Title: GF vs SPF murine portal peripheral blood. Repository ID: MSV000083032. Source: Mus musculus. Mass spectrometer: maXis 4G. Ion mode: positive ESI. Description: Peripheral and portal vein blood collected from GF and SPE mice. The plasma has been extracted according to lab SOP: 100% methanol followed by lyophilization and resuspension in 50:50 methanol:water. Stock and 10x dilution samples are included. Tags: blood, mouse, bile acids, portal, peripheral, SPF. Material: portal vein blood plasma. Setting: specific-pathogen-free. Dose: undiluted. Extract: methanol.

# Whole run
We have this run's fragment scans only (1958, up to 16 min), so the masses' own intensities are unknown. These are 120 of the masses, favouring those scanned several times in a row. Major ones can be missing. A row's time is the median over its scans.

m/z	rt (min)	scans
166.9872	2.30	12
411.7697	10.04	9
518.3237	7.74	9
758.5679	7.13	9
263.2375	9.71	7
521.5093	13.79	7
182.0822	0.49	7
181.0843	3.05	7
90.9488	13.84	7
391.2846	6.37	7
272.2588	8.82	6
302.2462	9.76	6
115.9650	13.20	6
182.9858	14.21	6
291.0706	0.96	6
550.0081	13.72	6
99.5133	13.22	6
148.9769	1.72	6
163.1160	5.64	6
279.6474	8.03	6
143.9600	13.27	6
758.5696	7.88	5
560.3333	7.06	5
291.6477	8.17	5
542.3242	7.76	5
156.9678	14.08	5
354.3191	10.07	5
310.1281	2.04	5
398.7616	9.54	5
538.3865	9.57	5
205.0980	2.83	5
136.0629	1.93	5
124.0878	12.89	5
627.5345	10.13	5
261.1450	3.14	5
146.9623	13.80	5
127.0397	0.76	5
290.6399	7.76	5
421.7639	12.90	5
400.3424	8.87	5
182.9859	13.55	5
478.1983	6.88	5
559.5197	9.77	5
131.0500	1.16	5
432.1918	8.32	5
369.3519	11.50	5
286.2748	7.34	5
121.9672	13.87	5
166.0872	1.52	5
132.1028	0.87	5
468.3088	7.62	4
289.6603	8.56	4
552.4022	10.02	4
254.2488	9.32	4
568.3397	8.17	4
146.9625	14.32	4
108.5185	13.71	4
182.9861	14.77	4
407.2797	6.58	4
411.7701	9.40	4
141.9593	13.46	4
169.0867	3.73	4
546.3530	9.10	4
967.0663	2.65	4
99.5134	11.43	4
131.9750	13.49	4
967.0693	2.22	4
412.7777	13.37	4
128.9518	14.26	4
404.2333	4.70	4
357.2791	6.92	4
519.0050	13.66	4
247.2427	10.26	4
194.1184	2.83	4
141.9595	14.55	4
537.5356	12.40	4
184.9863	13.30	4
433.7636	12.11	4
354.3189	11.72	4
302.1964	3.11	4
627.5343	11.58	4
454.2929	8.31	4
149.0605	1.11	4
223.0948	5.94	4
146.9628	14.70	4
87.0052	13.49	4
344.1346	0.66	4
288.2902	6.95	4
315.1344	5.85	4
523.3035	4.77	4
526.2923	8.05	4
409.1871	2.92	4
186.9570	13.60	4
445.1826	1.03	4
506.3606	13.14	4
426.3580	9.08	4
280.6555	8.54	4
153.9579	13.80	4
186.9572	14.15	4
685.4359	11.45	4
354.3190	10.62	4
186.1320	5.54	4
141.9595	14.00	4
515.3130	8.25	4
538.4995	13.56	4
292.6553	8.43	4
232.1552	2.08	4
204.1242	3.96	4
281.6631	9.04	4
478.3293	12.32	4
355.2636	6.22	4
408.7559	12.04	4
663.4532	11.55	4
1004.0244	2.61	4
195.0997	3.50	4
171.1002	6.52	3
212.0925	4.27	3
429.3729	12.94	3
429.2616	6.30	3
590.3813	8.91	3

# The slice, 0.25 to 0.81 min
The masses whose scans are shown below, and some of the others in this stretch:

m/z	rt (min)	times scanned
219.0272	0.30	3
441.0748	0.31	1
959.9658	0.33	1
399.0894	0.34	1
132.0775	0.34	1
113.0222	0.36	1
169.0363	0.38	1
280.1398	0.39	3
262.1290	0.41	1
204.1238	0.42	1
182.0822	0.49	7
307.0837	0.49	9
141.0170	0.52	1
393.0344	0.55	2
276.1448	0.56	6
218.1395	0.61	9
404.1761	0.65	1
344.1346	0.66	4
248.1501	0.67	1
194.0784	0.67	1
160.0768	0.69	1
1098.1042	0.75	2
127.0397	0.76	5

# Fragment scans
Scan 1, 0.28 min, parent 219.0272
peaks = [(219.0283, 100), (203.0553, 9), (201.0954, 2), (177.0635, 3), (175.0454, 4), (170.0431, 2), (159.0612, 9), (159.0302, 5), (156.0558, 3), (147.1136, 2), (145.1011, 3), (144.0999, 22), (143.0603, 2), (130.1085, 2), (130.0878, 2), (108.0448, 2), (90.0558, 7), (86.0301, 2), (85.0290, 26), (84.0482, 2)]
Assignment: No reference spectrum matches. No formula scored well. By mass alone: 90.0558 C3H8NO2+, 85.0290 C4H5O2+.

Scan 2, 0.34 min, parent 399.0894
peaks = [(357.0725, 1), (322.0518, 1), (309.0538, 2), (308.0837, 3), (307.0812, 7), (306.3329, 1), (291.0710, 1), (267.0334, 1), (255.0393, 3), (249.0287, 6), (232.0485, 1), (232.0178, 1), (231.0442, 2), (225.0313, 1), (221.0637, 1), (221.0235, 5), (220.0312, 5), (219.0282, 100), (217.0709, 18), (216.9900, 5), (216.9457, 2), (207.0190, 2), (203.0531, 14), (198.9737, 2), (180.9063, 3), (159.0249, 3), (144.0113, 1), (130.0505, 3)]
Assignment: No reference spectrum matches. Tentative formulas, best first: C13H23N2O8S2+ 0.10. Precursor loses C6H12O6 to 219.0282.

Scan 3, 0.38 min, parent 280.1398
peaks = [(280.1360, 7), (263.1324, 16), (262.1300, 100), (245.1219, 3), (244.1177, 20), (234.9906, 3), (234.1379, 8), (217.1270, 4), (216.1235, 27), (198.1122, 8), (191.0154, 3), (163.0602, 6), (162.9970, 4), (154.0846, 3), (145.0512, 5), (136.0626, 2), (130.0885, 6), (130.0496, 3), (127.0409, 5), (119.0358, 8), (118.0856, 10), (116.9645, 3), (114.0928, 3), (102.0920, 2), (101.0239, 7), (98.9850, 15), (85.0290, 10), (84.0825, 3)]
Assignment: Likely formula C11H21NO7 ([M+H]+, ion C11H22NO7+). (p = 0.93). Class: Carboxylic acids and derivatives. This scan alone may not settle the call.
Fragment ions:
262.1300 C11H20NO6+ (H2O lost)
216.1235 C10H18NO4+ (CH2O2 + H2O lost)
163.0602 C6H11O5+
145.0512 C6H9O4+
101.0239 C4H5O3+
85.0290 C4H5O2+
Possible structures for C11H21NO7 [M+H]+ (probability):
N-(1-Deoxy-1-fructosyl)valine, CC(C)C(NCC1(O)OC(CO)C(O)C1O)C(=O)O, p=14%
CC(C)C(NCC(=O)C(O)C(O)C(O)CO)C(=O)O, p=7%
N-(1-deoxy-fructopyranos-1-yl)-valine betaine, CC(C)C(NCC1(O)OCC(O)C(O)C1O)C(=O)O, p=6%
other, p=73%

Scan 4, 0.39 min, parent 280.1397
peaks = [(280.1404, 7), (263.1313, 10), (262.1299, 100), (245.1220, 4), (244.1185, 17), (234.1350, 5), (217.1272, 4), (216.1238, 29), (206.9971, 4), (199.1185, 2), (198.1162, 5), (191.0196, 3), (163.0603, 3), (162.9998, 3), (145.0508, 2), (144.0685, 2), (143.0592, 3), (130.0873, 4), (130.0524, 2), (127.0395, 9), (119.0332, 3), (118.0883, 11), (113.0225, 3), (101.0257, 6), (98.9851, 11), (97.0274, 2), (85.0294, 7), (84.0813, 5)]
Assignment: Likely formula C11H21NO7 ([M+H]+, ion C11H22NO7+). (p = 0.95). Class: Carboxylic acids and derivatives.
Fragment ions:
280.1404 C11H22NO7+ (precursor)
262.1299 C11H20NO6+ (H2O lost)
244.1185 C11H18NO5+ (2 H2O lost)
234.1350 C10H20NO5+ (CH2O2 lost)
216.1238 C10H18NO4+ (CH2O2 + H2O lost)
130.0873 C6H12NO2+
127.0395 C6H7O3+
85.0294 C4H5O2+
84.0813 C5H10N+
Possible structures for C11H21NO7 [M+H]+ (probability):
N-(1-Deoxy-1-fructosyl)valine, CC(C)C(NCC1(O)OC(CO)C(O)C1O)C(=O)O, p=15%
CC(C)C(NCC(=O)C(O)C(O)C(O)CO)C(=O)O, p=8%
N-(1-deoxy-fructopyranos-1-yl)-valine betaine, CC(C)C(NCC1(O)OCC(O)C(O)C1O)C(=O)O, p=7%
other, p=70%

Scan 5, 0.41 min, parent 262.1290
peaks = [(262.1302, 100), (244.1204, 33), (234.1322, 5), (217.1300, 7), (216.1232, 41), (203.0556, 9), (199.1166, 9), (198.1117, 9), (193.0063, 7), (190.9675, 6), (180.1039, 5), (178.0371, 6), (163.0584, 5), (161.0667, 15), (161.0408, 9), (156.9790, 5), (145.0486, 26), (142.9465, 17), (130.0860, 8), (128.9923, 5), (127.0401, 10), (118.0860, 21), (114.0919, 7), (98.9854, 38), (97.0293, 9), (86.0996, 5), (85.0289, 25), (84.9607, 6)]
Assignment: Comes out with scan 3, and together they fit one molecule, C11H21NO7, as [M+H]+ there and [M+H-H2O]+ here. The ion is then C11H20NO6+.

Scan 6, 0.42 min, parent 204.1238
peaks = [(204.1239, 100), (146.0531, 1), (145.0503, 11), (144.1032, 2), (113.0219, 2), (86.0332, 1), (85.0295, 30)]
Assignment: Composition C9H18NO4+; not identified further. (p = 1.00).
Fragment ions:
204.1239 C9H18NO4+ (precursor)
145.0503 C6H9O4+ (C3H9N lost)
144.1032 C7H14NO2+ (C2H4O2 lost)
85.0295 C4H5O2+

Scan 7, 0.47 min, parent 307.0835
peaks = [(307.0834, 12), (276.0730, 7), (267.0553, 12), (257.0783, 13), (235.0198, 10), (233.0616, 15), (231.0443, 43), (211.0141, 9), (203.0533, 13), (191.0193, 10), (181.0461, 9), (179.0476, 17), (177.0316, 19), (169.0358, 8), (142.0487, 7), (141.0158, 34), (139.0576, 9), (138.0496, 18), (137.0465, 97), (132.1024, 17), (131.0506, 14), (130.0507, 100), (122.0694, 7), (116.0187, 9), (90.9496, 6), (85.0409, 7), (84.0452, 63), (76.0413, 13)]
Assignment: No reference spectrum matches. No formula scored well. By mass alone: 85.0409 C3H5N2O+, 84.0452 C4H6NO+.

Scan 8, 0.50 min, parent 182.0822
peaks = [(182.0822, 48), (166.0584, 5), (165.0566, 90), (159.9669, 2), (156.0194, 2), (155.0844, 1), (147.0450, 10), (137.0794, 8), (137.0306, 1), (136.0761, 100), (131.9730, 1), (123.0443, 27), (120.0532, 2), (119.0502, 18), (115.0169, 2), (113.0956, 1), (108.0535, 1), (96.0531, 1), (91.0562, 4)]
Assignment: C9H11NO3, seen as [M+H]+. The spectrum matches Tyrosine, NC(Cc1ccc(O)cc1)C(=O)O (MSI level 2).
Fragment ions:
182.0822 C9H12NO3+ (precursor)
165.0566 C9H9O3+ (NH3 lost)
147.0450 C9H7O2+ (H2O + NH3 lost)
136.0761 C8H10NO+ (CH2O2 lost)
123.0443 C7H7O2+ (C2H5NO lost)
119.0502 C8H7O+ (CH5NO2 lost)

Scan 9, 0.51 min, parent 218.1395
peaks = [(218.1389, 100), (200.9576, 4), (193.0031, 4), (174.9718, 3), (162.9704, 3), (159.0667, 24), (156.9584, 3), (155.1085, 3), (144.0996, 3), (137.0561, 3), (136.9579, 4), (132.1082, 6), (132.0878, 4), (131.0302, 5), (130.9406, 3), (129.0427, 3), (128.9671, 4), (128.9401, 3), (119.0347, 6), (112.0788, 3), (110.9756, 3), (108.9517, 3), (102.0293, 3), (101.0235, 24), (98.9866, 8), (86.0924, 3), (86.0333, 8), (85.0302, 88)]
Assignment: Composition C10H20NO4+; not identified further.

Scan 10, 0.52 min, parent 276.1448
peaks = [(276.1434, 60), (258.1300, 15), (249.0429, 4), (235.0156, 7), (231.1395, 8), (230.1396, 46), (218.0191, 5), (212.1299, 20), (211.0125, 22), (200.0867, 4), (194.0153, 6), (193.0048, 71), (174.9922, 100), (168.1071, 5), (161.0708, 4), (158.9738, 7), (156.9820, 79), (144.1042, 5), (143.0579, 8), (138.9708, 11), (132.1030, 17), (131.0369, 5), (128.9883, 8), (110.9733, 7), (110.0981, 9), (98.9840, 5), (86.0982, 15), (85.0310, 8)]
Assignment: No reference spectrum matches. No formula scored well. Precursor loses CH2O2 to 230.1396, CH2O2 + H2O to 212.1299. By mass alone: 110.0981 C7H12N+.

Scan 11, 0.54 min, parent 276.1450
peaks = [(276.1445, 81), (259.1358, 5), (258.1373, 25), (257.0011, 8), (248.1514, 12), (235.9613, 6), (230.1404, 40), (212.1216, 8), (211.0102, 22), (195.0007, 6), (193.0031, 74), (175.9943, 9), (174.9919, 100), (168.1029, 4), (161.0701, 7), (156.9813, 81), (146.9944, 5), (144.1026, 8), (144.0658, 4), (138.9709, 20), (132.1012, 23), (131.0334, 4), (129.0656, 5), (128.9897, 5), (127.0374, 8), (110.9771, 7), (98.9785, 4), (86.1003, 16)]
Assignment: Tentative composition C12H22NO6+. This scan alone may not settle the call. Some main peaks are unassigned, so the spectrum may be mixed.

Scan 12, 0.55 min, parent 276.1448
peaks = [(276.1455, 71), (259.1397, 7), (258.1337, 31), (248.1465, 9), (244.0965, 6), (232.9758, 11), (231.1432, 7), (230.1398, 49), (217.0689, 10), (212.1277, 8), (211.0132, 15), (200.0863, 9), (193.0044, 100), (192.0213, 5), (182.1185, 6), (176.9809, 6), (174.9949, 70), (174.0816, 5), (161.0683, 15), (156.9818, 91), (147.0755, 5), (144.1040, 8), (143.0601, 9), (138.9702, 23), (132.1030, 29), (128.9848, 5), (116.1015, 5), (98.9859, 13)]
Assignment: Tentative composition C12H22NO6+. This scan alone may not settle the call. Some main peaks are unassigned, so the spectrum may be mixed.

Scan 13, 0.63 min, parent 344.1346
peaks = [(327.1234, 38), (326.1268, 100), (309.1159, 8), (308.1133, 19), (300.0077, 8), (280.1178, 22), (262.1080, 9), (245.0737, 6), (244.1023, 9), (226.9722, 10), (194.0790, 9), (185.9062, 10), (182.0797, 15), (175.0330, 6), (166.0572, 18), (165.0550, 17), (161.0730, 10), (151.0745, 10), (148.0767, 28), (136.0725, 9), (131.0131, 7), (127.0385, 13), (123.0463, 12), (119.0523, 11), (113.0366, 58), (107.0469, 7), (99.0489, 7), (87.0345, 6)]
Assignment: Tentative composition C15H22NO8+. This scan alone may not settle the call. (p = 0.68).
Fragment ions:
326.1268 C15H20NO7+ (H2O lost)
308.1133 C15H18NO6+ (2 H2O lost)
262.1080 C14H16NO4+
165.0550 C9H9O3+
148.0767 C9H10NO+
Possible structures for C15H21NO8 [M+H]+ (probability):
beta-Glucopyranosyl-O-tyrosine, NC(Cc1ccc(OC2OC(CO)C(O)C(O)C2O)cc1)C(=O)O, p=10%
other, p=90%

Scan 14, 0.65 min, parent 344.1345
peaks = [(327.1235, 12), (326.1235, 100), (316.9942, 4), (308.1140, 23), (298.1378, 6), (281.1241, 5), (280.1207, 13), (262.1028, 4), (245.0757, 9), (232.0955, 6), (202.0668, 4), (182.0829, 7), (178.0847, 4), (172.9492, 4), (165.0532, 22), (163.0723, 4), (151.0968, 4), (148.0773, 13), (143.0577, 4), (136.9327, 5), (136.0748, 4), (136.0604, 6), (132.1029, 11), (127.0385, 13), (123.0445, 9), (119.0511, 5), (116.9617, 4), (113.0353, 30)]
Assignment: Tentative composition C15H22NO8+. (p = 0.53).
Fragment ions:
326.1235 C15H20NO7+ (H2O lost)
308.1140 C15H18NO6+ (2 H2O lost)
280.1207 C14H18NO5+ (CH2O2 + H2O lost)
182.0829 C9H12NO3+
151.0968 C6H15O4+
148.0773 C9H10NO+
136.0604 C4H10NO4+
132.1029 C6H14NO2+
123.0445 C7H7O2+

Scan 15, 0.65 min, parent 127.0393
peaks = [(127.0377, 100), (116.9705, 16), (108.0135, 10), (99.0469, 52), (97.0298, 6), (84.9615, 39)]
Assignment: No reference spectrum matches. No formula scored well. Precursor loses CH2O to 97.0298. By mass alone: 97.0298 C5H5O2+.

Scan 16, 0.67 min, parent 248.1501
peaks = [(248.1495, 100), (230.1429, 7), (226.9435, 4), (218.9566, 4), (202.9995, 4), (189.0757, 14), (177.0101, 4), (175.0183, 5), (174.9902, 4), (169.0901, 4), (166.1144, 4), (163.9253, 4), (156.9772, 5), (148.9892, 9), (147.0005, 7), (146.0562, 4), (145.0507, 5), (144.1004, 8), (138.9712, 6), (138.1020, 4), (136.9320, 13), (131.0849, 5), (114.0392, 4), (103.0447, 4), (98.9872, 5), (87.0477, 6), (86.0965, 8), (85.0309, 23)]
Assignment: Tentative composition C11H22NO5+.

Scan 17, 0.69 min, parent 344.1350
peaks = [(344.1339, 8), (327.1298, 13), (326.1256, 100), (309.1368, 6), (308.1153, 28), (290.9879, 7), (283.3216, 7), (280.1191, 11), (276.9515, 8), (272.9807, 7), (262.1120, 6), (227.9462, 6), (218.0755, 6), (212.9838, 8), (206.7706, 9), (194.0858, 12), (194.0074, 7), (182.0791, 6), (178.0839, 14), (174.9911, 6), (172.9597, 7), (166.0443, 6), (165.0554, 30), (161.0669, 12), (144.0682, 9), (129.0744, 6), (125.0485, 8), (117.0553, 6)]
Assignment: Tentative composition C15H22NO8+. This scan alone may not settle the call. (p = 0.74).
Fragment ions:
344.1339 C15H22NO8+ (precursor)
326.1256 C15H20NO7+ (H2O lost)
308.1153 C15H18NO6+ (2 H2O lost)
280.1191 C14H18NO5+ (CH2O2 + H2O lost)
165.0554 C9H9O3+
117.0553 C5H9O3+
Possible structures for C15H21NO8 [M+H]+ (probability):
beta-Glucopyranosyl-O-tyrosine, NC(Cc1ccc(OC2OC(CO)C(O)C(O)C2O)cc1)C(=O)O, p=10%
other, p=90%

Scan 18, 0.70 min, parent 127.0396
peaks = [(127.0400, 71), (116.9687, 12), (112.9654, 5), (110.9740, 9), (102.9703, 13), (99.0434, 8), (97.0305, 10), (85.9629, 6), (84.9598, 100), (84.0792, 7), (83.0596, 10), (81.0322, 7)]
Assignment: Tentative composition C6H7O3+. This scan alone may not settle the call. Some main peaks are unassigned, so the spectrum may be mixed.

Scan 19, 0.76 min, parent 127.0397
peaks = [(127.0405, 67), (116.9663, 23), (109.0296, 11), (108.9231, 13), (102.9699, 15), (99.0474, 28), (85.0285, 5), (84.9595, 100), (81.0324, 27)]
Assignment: Tentative composition C6H7O3+. Some main peaks are unassigned, so the spectrum may be mixed.

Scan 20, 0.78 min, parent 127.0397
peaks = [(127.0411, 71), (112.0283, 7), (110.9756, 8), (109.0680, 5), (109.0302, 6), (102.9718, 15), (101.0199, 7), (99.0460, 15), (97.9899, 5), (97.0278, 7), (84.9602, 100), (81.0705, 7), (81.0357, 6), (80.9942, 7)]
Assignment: Tentative composition C6H7O3+. Some main peaks are unassigned, so the spectrum may be mixed.

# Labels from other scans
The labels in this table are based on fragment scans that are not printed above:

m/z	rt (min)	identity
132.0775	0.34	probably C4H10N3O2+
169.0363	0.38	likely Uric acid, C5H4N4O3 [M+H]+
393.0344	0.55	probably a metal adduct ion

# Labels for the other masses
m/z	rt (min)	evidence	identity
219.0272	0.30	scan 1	unknown
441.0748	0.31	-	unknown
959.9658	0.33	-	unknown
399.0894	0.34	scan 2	unknown
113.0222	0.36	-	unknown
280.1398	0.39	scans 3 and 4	probably C11H21NO7 [M+H]+
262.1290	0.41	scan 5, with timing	probably [M+H-H2O]+ of the molecule that gives 280.1398 (C11H21NO7)
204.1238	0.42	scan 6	C9H18NO4+
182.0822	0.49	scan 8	putatively Tyrosine, C9H11NO3 [M+H]+
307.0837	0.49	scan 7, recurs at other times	unknown (perhaps background, or a peak's tail)
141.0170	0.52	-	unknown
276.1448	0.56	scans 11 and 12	tentatively C12H22NO6+ (the spectrum may be mixed)
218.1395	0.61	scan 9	probably C10H20NO4+
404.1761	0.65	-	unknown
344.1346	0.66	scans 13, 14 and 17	tentatively C15H22NO8+
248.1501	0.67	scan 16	tentatively C11H22NO5+
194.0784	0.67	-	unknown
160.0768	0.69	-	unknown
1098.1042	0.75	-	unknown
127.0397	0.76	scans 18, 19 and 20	tentatively C6H7O3+ (the spectrum may be mixed)

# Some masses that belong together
- At 0.39 min, 2 masses probably come from one molecule, C11H21NO7: 280.1398 [M+H]+ and 262.1290 [M+H-H2O]+.